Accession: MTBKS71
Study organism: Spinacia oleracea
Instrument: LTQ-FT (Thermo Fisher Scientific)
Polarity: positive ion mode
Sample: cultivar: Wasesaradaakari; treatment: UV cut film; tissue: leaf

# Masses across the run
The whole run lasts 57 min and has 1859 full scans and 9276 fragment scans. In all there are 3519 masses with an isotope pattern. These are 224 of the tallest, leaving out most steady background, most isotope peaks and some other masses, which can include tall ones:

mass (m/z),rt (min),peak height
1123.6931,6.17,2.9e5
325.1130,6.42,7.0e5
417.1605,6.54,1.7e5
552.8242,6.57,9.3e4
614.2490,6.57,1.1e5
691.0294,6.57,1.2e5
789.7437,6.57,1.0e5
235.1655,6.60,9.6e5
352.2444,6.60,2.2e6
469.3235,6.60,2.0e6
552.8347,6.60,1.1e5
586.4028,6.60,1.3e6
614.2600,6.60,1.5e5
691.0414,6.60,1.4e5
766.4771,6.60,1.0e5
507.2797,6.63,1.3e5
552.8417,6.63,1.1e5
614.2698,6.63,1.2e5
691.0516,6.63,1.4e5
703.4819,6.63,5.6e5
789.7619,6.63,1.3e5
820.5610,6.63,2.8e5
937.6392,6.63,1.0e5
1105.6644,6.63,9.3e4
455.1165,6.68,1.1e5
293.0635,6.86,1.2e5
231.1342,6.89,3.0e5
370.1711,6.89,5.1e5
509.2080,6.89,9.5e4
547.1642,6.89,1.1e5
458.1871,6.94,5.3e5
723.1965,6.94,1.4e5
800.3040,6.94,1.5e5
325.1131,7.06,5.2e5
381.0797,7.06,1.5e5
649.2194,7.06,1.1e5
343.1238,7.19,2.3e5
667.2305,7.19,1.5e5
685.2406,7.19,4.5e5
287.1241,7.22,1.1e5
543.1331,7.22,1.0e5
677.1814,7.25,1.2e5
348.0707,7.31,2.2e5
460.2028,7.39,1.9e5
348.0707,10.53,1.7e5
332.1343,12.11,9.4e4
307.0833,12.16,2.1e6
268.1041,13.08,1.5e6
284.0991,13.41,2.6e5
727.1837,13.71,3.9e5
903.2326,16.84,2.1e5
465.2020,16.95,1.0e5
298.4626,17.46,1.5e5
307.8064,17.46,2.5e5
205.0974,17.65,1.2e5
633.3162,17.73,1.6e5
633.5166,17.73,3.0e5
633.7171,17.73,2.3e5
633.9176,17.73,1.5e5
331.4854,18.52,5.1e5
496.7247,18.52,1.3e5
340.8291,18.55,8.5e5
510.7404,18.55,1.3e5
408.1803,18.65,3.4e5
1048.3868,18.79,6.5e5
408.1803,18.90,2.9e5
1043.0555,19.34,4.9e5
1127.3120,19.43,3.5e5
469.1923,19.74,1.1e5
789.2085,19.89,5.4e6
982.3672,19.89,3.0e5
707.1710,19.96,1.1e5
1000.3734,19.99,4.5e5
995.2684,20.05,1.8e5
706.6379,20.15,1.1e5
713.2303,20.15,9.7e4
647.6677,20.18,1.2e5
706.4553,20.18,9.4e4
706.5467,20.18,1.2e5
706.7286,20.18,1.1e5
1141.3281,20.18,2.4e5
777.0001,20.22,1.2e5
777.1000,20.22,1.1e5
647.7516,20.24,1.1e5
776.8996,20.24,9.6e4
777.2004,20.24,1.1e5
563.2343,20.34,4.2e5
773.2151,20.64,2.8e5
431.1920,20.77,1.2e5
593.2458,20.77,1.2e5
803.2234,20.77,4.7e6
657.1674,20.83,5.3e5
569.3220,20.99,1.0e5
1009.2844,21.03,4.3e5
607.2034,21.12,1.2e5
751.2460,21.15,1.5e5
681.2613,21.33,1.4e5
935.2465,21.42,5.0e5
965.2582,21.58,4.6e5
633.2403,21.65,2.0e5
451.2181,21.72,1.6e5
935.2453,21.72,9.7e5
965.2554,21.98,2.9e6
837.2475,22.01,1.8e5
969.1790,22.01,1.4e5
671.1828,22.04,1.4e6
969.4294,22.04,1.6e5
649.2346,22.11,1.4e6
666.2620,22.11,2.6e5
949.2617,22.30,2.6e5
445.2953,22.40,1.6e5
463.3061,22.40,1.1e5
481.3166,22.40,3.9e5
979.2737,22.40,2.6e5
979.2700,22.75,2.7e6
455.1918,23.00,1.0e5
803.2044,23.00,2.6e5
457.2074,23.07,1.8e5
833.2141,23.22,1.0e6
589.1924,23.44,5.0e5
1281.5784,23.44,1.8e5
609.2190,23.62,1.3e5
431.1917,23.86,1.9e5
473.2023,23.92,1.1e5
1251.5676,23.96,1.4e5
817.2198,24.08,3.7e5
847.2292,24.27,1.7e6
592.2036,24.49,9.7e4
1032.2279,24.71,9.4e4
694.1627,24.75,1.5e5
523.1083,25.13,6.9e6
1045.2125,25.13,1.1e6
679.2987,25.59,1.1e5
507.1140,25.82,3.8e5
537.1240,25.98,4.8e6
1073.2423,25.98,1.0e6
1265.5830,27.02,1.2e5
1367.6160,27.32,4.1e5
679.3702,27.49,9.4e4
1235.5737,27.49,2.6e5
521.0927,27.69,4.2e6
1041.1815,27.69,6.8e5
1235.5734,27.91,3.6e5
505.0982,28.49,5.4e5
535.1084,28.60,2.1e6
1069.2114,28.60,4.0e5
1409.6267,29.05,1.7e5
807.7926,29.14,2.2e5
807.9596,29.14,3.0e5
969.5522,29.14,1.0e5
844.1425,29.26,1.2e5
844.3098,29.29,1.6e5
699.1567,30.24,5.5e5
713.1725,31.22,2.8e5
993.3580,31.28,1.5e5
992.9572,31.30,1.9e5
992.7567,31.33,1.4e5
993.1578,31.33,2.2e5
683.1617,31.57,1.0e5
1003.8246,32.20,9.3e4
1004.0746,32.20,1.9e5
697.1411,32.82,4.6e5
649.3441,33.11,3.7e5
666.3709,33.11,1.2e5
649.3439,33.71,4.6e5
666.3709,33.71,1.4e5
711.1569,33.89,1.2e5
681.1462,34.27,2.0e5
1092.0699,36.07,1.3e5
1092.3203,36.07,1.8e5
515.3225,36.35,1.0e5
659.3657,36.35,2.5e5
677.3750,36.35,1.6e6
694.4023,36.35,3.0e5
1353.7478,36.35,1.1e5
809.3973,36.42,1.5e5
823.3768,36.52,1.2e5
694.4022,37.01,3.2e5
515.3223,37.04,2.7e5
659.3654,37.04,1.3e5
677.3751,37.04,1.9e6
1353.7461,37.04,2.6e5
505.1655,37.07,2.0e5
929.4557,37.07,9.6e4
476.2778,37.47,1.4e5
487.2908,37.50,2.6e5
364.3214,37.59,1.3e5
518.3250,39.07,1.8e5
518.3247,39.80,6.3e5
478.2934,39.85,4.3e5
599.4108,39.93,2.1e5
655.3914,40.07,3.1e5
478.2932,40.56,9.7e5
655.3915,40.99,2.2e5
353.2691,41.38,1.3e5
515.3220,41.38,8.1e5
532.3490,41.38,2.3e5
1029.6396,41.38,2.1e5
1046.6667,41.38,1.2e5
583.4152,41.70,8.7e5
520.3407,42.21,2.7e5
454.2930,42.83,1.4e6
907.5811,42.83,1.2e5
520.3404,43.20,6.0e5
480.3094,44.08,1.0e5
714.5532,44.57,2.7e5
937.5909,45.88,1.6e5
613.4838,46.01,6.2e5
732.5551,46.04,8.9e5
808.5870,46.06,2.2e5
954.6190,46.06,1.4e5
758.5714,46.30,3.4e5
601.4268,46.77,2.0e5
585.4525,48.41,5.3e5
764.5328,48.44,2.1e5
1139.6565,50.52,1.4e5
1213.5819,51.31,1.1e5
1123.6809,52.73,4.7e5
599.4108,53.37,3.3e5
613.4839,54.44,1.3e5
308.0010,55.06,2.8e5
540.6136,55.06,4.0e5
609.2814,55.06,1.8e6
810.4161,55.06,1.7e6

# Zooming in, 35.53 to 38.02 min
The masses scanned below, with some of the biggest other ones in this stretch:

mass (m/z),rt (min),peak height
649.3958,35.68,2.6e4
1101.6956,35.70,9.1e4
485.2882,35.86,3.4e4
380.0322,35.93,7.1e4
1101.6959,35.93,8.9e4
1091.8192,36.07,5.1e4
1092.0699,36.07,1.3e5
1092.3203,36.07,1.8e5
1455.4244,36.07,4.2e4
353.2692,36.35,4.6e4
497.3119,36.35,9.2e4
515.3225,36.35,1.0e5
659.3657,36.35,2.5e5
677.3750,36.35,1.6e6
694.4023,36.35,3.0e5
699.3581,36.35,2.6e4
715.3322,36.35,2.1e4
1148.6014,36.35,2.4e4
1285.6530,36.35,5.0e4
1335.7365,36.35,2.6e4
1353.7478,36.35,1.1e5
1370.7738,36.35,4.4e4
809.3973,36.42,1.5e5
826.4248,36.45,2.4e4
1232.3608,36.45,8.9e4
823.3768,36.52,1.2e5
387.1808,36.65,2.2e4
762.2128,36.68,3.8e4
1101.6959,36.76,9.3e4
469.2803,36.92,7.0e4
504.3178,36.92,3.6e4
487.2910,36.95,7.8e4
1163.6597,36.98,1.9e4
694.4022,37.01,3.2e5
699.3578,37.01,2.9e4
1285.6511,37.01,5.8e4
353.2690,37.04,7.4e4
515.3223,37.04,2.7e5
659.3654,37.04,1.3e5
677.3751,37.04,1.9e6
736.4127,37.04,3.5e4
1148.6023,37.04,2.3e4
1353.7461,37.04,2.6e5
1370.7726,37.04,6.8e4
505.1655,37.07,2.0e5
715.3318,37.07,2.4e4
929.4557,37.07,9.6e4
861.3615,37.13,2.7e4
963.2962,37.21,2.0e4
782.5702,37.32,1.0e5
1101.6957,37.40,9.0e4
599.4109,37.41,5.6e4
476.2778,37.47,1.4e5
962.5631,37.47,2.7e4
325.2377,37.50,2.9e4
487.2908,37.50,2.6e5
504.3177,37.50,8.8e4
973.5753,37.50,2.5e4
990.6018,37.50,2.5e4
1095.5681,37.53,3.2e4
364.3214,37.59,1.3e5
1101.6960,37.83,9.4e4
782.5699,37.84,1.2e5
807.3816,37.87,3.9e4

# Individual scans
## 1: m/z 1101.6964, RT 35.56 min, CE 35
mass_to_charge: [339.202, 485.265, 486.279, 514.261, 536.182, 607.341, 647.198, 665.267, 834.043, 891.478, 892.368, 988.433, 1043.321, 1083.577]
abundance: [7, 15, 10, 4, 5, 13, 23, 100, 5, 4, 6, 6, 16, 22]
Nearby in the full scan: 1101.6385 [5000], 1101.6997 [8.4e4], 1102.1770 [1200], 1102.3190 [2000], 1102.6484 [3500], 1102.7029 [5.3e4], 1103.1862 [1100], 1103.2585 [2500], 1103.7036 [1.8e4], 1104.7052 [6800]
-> Tentatively Aureobasidin A, CCC(C)C1NC(=O)C2CCCN2C(=O)C(Cc2ccccc2)N(C)C(=O)C(Cc2ccccc2)NC(=O)C(C(C)C)N(C)C(=O)C(C(C)CC)OC(=O)C(C(C)(C)O)N(C)C(=O)C(CC(C)C)NC(=O)C(C(C)C)N(C)C1=O or a related isomer (C60H92N8O11, [M+H]+).
Peak assignments: 891.478: C47H67N6O11+ | 647.198: C32H31N4O11+

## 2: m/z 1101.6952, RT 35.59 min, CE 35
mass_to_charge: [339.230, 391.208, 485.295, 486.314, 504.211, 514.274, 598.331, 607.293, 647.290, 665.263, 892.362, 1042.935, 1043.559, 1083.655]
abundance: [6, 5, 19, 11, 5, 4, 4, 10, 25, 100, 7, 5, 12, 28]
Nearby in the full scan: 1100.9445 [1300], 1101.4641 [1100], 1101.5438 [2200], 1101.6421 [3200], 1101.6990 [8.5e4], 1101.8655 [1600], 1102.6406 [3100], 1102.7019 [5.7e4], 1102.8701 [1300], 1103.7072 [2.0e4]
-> Tentatively Aureobasidin A, CCC(C)C1NC(=O)C2CCCN2C(=O)C(Cc2ccccc2)N(C)C(=O)C(Cc2ccccc2)NC(=O)C(C(C)C)N(C)C(=O)C(C(C)CC)OC(=O)C(C(C)(C)O)N(C)C(=O)C(CC(C)C)NC(=O)C(C(C)C)N(C)C1=O or a related isomer (C60H92N8O11, [M+H]+). This scan alone may not settle the call.

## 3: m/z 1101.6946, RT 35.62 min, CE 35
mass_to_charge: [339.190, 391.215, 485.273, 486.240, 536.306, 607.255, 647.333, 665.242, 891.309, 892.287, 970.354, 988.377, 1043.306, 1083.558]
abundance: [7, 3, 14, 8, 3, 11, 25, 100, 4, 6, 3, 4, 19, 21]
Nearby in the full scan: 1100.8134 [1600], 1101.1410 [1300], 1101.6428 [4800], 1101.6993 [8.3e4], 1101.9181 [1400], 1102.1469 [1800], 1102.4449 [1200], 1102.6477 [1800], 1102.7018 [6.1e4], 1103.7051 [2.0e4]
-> Tentatively Aureobasidin A, CCC(C)C1NC(=O)C2CCCN2C(=O)C(Cc2ccccc2)N(C)C(=O)C(Cc2ccccc2)NC(=O)C(C(C)C)N(C)C(=O)C(C(C)CC)OC(=O)C(C(C)(C)O)N(C)C(=O)C(CC(C)C)NC(=O)C(C(C)C)N(C)C1=O or a related isomer (C60H92N8O11, [M+H]+).
Peak assignments: 665.242: C33H37N4O11+

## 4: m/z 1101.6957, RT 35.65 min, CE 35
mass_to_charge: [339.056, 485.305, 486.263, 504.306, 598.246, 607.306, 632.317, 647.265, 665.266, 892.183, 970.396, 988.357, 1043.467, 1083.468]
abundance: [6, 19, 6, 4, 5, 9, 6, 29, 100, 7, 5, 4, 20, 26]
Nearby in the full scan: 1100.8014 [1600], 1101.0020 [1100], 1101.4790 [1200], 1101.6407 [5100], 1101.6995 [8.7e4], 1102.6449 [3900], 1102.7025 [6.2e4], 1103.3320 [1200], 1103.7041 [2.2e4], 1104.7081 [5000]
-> Tentatively Aureobasidin A, CCC(C)C1NC(=O)C2CCCN2C(=O)C(Cc2ccccc2)N(C)C(=O)C(Cc2ccccc2)NC(=O)C(C(C)C)N(C)C(=O)C(C(C)CC)OC(=O)C(C(C)(C)O)N(C)C(=O)C(CC(C)C)NC(=O)C(C(C)C)N(C)C1=O or a related isomer (C60H92N8O11, [M+H]+).

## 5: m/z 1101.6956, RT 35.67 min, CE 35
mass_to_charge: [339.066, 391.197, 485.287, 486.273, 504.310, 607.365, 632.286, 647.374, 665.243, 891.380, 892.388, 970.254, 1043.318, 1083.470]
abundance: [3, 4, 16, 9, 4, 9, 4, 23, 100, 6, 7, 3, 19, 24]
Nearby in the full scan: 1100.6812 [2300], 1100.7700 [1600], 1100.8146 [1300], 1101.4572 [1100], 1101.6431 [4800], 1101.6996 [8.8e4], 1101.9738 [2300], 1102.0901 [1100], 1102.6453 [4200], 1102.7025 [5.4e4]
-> Tentatively Aureobasidin A, CCC(C)C1NC(=O)C2CCCN2C(=O)C(Cc2ccccc2)N(C)C(=O)C(Cc2ccccc2)NC(=O)C(C(C)C)N(C)C(=O)C(C(C)CC)OC(=O)C(C(C)(C)O)N(C)C(=O)C(CC(C)C)NC(=O)C(C(C)C)N(C)C1=O or a related isomer (C60H92N8O11, [M+H]+).
Candidates for C60H92N8O11 [M+H]+, with the chance of each: Aureobasidin A, CCC(C)C1NC(=O)C2CCCN2C(=O)C(Cc2ccccc2)N(C)C(=O)C(Cc2ccccc2)NC(=O)C(C(C)C)N(C)C(=O)C(C(C)CC)OC(=O)C(C(C)(C)O)N(C)C(=O)C(CC(C)C)NC(=O)C(C(C)C)N(C)C1=O: 0.32 | other: 0.68
Peak assignments: 665.243: C33H37N4O11+

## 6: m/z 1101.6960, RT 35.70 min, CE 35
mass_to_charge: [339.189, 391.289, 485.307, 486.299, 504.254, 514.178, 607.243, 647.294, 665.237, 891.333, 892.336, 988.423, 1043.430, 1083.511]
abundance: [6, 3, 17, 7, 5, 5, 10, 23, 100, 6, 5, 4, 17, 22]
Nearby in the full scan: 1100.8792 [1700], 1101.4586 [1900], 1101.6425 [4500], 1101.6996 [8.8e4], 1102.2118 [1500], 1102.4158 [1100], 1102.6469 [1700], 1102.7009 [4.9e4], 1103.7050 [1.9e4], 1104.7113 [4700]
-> Tentatively Aureobasidin A, CCC(C)C1NC(=O)C2CCCN2C(=O)C(Cc2ccccc2)N(C)C(=O)C(Cc2ccccc2)NC(=O)C(C(C)C)N(C)C(=O)C(C(C)CC)OC(=O)C(C(C)(C)O)N(C)C(=O)C(CC(C)C)NC(=O)C(C(C)C)N(C)C1=O or a related isomer (C60H92N8O11, [M+H]+). This scan alone may not settle the call.
Peak assignments: 665.237: C30H33N8O10+

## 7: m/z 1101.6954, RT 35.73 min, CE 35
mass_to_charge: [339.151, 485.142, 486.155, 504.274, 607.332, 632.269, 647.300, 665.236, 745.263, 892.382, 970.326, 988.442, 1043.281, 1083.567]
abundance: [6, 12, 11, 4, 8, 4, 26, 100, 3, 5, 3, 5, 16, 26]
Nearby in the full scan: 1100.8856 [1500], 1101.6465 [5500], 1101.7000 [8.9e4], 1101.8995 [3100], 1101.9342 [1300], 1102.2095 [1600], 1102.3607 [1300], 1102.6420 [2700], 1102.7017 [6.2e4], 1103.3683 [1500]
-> Tentatively Aureobasidin A, CCC(C)C1NC(=O)C2CCCN2C(=O)C(Cc2ccccc2)N(C)C(=O)C(Cc2ccccc2)NC(=O)C(C(C)C)N(C)C(=O)C(C(C)CC)OC(=O)C(C(C)(C)O)N(C)C(=O)C(CC(C)C)NC(=O)C(C(C)C)N(C)C1=O or a related isomer (C60H92N8O11, [M+H]+). This scan alone may not settle the call.
Peak assignments: 665.236: C30H33N8O10+

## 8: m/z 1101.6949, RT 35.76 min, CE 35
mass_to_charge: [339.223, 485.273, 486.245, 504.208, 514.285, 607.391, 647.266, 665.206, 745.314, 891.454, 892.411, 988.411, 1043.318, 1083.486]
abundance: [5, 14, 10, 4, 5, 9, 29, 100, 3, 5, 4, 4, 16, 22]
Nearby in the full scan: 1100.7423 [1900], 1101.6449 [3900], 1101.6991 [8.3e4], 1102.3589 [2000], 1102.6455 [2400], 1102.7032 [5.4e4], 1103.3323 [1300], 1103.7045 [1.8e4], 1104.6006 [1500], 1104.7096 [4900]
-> Tentatively Aureobasidin A, CCC(C)C1NC(=O)C2CCCN2C(=O)C(Cc2ccccc2)N(C)C(=O)C(Cc2ccccc2)NC(=O)C(C(C)C)N(C)C(=O)C(C(C)CC)OC(=O)C(C(C)(C)O)N(C)C(=O)C(CC(C)C)NC(=O)C(C(C)C)N(C)C1=O or a related isomer (C60H92N8O11, [M+H]+). This scan alone may not settle the call.
Peak assignments: 891.454: C45H63N8O11+

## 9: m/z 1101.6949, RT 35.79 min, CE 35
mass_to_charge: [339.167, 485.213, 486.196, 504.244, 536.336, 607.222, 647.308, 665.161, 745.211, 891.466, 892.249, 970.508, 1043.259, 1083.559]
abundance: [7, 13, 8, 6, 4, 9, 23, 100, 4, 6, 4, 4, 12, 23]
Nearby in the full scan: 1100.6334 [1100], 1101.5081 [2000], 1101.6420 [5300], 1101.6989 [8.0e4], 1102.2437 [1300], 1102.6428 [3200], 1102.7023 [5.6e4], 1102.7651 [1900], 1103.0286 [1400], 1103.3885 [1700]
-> Tentative composition C60H93N8O11+. This scan alone may not settle the call. Some main peaks are unassigned, so the spectrum may be mixed.

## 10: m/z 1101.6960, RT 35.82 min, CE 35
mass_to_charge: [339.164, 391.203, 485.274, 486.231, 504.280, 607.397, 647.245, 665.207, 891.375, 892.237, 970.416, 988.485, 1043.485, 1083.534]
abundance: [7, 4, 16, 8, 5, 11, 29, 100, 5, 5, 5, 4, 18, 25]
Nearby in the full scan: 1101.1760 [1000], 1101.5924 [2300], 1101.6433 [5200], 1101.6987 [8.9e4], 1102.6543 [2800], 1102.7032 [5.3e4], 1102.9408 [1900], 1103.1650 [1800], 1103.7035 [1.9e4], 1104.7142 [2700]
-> Tentative composition C60H93N8O11+.

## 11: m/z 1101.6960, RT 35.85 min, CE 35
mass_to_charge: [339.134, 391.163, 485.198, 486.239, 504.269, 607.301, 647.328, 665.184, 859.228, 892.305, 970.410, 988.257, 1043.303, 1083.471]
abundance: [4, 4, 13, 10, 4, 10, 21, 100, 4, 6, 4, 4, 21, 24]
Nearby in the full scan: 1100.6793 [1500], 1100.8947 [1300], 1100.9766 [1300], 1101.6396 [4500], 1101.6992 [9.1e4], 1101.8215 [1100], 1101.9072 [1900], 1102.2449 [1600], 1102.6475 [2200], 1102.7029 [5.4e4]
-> Tentative composition C60H93N8O11+. This scan alone may not settle the call. Some main peaks are unassigned, so the spectrum may be mixed.

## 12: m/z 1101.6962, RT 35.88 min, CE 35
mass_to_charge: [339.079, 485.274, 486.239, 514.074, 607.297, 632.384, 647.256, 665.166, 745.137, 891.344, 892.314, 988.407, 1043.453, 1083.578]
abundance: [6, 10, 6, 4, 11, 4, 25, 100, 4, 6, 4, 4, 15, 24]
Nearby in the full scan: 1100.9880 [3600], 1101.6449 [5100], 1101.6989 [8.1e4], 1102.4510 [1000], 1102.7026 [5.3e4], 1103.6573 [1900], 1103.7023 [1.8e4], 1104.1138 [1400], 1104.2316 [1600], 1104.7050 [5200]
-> Tentative composition C60H93N8O11+. This scan alone may not settle the call. Some main peaks are unassigned, so the spectrum may be mixed.

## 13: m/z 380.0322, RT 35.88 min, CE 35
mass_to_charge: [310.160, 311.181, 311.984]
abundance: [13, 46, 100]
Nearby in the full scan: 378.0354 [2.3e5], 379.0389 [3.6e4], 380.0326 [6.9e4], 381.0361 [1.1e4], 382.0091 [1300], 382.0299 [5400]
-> Likely inorganic or metal-containing ion. This scan alone may not settle the call.

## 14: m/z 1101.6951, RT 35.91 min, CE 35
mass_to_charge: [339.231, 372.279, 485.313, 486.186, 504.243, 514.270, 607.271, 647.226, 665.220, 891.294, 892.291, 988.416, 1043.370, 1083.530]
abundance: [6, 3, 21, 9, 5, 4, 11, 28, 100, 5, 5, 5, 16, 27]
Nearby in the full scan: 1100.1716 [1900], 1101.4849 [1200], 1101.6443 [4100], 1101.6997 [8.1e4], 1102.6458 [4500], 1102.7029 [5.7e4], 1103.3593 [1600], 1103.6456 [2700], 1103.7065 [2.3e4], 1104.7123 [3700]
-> Tentatively Aureobasidin A, CCC(C)C1NC(=O)C2CCCN2C(=O)C(Cc2ccccc2)N(C)C(=O)C(Cc2ccccc2)NC(=O)C(C(C)C)N(C)C(=O)C(C(C)CC)OC(=O)C(C(C)(C)O)N(C)C(=O)C(CC(C)C)NC(=O)C(C(C)C)N(C)C1=O or a related isomer (C60H92N8O11, [M+H]+).
Peak assignments: 665.220: C31H33N6O11+

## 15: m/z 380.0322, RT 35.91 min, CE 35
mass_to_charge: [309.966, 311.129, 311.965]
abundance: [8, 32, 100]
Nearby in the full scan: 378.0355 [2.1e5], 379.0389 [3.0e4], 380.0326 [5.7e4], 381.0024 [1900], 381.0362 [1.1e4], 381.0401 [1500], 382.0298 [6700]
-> Likely inorganic or metal-containing ion. This scan alone may not settle the call.

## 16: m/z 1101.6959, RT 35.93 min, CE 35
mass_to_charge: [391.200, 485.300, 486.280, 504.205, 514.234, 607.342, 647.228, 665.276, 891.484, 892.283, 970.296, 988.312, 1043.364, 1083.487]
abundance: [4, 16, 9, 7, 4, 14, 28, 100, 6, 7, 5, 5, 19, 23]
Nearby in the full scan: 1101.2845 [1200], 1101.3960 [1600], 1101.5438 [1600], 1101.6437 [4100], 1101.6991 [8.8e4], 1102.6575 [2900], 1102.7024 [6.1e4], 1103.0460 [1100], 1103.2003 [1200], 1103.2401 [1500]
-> Tentatively Aureobasidin A, CCC(C)C1NC(=O)C2CCCN2C(=O)C(Cc2ccccc2)N(C)C(=O)C(Cc2ccccc2)NC(=O)C(C(C)C)N(C)C(=O)C(C(C)CC)OC(=O)C(C(C)(C)O)N(C)C(=O)C(CC(C)C)NC(=O)C(C(C)C)N(C)C1=O or a related isomer (C60H92N8O11, [M+H]+). This scan alone may not settle the call.
Peak assignments: 891.484: C47H67N6O11+ | 647.228: C34H35N2O11+

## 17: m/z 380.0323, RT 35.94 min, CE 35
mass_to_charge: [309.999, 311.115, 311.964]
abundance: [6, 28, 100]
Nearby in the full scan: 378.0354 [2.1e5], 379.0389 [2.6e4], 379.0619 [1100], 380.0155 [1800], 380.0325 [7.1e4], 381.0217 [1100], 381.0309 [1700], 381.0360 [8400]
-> Likely inorganic or metal-containing ion. This scan alone may not settle the call.

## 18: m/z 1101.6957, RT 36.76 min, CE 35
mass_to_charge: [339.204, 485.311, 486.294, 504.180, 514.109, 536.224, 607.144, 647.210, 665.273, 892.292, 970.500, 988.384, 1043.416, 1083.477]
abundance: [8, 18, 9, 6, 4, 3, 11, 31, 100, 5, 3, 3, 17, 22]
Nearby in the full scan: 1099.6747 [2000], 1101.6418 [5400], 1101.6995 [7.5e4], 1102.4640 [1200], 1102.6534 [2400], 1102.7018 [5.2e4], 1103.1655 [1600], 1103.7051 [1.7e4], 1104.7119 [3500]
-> Tentatively Aureobasidin A, CCC(C)C1NC(=O)C2CCCN2C(=O)C(Cc2ccccc2)N(C)C(=O)C(Cc2ccccc2)NC(=O)C(C(C)C)N(C)C(=O)C(C(C)CC)OC(=O)C(C(C)(C)O)N(C)C(=O)C(CC(C)C)NC(=O)C(C(C)C)N(C)C1=O or a related isomer (C60H92N8O11, [M+H]+).
Peak assignments: 647.210: C31H31N6O10+ | 607.144: C27H23N6O11+

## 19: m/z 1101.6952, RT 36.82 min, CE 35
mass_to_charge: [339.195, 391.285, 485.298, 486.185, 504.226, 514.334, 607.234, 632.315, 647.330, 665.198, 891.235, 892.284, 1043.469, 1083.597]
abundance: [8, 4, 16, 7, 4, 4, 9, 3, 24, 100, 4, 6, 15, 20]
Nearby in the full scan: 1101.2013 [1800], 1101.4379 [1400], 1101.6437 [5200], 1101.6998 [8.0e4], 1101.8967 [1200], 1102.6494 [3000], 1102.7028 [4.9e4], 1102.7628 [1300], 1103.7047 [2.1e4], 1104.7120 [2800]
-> Tentatively Aureobasidin A, CCC(C)C1NC(=O)C2CCCN2C(=O)C(Cc2ccccc2)N(C)C(=O)C(Cc2ccccc2)NC(=O)C(C(C)C)N(C)C(=O)C(C(C)CC)OC(=O)C(C(C)(C)O)N(C)C(=O)C(CC(C)C)NC(=O)C(C(C)C)N(C)C1=O or a related isomer (C60H92N8O11, [M+H]+).
Candidates for C60H92N8O11 [M+H]+, with the chance of each: Aureobasidin A, CCC(C)C1NC(=O)C2CCCN2C(=O)C(Cc2ccccc2)N(C)C(=O)C(Cc2ccccc2)NC(=O)C(C(C)C)N(C)C(=O)C(C(C)CC)OC(=O)C(C(C)(C)O)N(C)C(=O)C(CC(C)C)NC(=O)C(C(C)C)N(C)C1=O: 0.32 | other: 0.68
Peak assignments: 665.198: C29H29N8O11+

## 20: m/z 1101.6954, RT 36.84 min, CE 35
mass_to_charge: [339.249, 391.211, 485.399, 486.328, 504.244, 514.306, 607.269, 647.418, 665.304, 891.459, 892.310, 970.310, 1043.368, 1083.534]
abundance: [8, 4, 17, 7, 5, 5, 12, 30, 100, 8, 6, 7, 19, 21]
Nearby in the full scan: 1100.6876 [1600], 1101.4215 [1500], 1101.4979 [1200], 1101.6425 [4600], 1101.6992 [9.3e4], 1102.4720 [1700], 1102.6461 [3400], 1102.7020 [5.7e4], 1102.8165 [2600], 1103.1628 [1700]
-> Tentatively Aureobasidin A, CCC(C)C1NC(=O)C2CCCN2C(=O)C(Cc2ccccc2)N(C)C(=O)C(Cc2ccccc2)NC(=O)C(C(C)C)N(C)C(=O)C(C(C)CC)OC(=O)C(C(C)(C)O)N(C)C(=O)C(CC(C)C)NC(=O)C(C(C)C)N(C)C1=O or a related isomer (C60H92N8O11, [M+H]+).
Peak assignments: 891.459: C45H63N8O11+

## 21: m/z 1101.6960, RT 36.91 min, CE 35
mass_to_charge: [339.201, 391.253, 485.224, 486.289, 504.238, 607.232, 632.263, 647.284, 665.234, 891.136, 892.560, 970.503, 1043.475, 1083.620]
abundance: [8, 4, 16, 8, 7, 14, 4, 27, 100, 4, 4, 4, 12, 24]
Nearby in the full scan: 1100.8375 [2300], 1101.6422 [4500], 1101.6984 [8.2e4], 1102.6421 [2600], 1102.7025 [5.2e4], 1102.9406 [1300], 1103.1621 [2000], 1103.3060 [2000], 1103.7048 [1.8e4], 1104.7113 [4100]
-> Tentative composition C60H93N8O11+.
Peak assignments: 665.234: C30H33N8O10+

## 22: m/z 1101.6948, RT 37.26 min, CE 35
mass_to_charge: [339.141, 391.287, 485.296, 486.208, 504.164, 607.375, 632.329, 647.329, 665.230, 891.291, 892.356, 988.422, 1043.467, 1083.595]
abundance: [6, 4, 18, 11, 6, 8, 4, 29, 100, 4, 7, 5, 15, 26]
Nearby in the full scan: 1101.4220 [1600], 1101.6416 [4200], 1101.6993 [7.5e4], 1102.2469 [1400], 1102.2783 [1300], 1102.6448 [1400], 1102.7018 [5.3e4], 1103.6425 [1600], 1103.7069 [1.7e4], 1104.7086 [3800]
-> Tentatively Aureobasidin A, CCC(C)C1NC(=O)C2CCCN2C(=O)C(Cc2ccccc2)N(C)C(=O)C(Cc2ccccc2)NC(=O)C(C(C)C)N(C)C(=O)C(C(C)CC)OC(=O)C(C(C)(C)O)N(C)C(=O)C(CC(C)C)NC(=O)C(C(C)C)N(C)C1=O or a related isomer (C60H92N8O11, [M+H]+).
Peak assignments: 665.230: C30H33N8O10+

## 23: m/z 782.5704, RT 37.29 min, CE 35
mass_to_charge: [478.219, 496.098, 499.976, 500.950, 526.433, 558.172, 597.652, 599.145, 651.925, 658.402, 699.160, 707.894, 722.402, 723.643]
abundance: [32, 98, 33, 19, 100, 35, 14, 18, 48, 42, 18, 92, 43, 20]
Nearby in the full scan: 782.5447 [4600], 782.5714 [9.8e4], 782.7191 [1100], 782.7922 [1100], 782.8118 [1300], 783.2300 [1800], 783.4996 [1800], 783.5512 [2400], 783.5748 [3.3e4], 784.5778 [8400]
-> Tentative composition C44H81NO8P+. Some main peaks are unassigned, so the spectrum may be mixed.

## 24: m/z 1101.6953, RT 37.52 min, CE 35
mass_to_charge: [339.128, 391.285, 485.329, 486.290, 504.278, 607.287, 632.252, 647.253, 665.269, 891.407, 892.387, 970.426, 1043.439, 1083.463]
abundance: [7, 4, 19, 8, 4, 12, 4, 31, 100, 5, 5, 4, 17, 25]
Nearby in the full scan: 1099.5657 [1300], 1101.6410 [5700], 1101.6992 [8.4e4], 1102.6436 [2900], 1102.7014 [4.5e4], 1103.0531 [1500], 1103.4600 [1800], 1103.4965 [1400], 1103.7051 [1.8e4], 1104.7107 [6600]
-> Tentatively Aureobasidin A, CCC(C)C1NC(=O)C2CCCN2C(=O)C(Cc2ccccc2)N(C)C(=O)C(Cc2ccccc2)NC(=O)C(C(C)C)N(C)C(=O)C(C(C)CC)OC(=O)C(C(C)(C)O)N(C)C(=O)C(CC(C)C)NC(=O)C(C(C)C)N(C)C1=O or a related isomer (C60H92N8O11, [M+H]+).

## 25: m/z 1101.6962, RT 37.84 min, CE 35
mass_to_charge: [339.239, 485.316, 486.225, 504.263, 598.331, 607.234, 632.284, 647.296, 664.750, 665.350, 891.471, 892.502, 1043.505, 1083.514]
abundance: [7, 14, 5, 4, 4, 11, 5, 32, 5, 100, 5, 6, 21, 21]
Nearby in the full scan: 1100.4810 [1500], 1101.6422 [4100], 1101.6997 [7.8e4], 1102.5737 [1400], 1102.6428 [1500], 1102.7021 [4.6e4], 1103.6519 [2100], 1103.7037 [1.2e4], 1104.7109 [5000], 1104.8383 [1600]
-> Tentatively Aureobasidin A, CCC(C)C1NC(=O)C2CCCN2C(=O)C(Cc2ccccc2)N(C)C(=O)C(Cc2ccccc2)NC(=O)C(C(C)C)N(C)C(=O)C(C(C)CC)OC(=O)C(C(C)(C)O)N(C)C(=O)C(CC(C)C)NC(=O)C(C(C)C)N(C)C1=O or a related isomer (C60H92N8O11, [M+H]+).
Peak assignments: 892.502: C48H70N5O11+

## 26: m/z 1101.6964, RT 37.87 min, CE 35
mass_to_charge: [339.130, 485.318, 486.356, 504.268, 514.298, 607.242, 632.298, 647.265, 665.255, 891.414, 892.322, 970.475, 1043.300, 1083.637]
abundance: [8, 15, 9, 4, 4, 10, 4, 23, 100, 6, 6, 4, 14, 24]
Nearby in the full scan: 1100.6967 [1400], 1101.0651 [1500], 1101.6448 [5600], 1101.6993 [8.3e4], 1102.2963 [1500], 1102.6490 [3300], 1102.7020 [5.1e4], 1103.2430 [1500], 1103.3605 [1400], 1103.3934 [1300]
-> Tentatively Aureobasidin A, CCC(C)C1NC(=O)C2CCCN2C(=O)C(Cc2ccccc2)N(C)C(=O)C(Cc2ccccc2)NC(=O)C(C(C)C)N(C)C(=O)C(C(C)CC)OC(=O)C(C(C)(C)O)N(C)C(=O)C(CC(C)C)NC(=O)C(C(C)C)N(C)C1=O or a related isomer (C60H92N8O11, [M+H]+).
Peak assignments: 665.255: C32H37N6O10+

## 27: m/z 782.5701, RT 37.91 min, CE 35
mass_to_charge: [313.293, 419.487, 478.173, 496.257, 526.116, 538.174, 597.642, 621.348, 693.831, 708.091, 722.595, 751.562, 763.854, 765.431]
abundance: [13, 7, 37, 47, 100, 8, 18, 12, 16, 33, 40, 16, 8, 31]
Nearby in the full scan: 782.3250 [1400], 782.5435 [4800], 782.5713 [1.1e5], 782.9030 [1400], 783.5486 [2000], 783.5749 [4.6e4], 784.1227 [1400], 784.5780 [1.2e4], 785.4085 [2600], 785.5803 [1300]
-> Tentative composition C44H81NO8P+. Some main peaks are unassigned, so the spectrum may be mixed.

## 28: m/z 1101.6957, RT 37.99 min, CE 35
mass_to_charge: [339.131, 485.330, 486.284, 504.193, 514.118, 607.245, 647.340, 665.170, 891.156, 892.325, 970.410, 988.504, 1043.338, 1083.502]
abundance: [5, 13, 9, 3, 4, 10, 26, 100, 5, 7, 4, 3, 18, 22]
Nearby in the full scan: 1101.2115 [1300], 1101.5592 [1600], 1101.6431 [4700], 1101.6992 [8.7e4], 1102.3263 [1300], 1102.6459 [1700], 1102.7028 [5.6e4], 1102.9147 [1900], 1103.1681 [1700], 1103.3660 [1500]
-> Tentative composition C60H93N8O11+. Some main peaks are unassigned, so the spectrum may be mixed.

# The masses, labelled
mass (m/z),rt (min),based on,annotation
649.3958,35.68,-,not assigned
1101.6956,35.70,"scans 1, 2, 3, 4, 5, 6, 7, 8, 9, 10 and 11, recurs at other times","tentatively Aureobasidin A or an isomer, C60H92N8O11 [M+H]+ (perhaps background, or a peak's tail)"
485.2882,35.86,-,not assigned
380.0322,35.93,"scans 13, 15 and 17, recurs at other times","probably an inorganic or metal-containing ion (perhaps background, or a peak's tail)"
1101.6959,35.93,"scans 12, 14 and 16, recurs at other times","tentatively Aureobasidin A or an isomer, C60H92N8O11 [M+H]+ (perhaps background, or a peak's tail)"
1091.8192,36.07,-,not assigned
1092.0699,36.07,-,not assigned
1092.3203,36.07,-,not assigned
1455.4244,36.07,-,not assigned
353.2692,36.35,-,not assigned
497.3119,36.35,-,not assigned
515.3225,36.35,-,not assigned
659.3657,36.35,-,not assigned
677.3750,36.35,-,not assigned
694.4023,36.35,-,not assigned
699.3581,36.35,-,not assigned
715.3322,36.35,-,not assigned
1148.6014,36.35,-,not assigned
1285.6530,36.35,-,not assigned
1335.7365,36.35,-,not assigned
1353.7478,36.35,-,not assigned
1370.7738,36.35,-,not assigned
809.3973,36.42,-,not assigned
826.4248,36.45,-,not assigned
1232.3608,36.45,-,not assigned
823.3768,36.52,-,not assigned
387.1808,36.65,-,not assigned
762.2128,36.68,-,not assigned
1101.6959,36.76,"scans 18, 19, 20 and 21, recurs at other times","tentatively Aureobasidin A or an isomer, C60H92N8O11 [M+H]+ (perhaps background, or a peak's tail)"
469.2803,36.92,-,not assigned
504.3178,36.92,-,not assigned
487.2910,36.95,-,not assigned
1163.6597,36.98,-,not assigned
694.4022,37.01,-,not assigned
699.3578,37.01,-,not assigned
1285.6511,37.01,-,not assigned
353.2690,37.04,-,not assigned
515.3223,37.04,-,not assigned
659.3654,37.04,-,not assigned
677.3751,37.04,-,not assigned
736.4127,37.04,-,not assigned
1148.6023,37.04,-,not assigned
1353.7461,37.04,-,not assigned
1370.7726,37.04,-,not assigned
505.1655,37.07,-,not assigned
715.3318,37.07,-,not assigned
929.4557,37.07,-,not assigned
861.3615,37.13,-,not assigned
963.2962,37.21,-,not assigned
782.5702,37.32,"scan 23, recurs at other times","tentatively C44H81NO8P+ (the spectrum may be mixed) (perhaps background, or a peak's tail)"
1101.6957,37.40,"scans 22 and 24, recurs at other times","tentatively Aureobasidin A or an isomer, C60H92N8O11 [M+H]+ (perhaps background, or a peak's tail)"
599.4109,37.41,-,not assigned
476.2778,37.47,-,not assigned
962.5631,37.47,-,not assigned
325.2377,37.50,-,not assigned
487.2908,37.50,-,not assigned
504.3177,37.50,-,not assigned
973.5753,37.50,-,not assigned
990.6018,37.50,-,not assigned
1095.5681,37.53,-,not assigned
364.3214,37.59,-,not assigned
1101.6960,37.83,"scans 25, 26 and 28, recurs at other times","tentatively Aureobasidin A or an isomer, C60H92N8O11 [M+H]+ (perhaps background, or a peak's tail)"
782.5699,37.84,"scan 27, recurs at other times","tentatively C44H81NO8P+ (the spectrum may be mixed) (perhaps background, or a peak's tail)"
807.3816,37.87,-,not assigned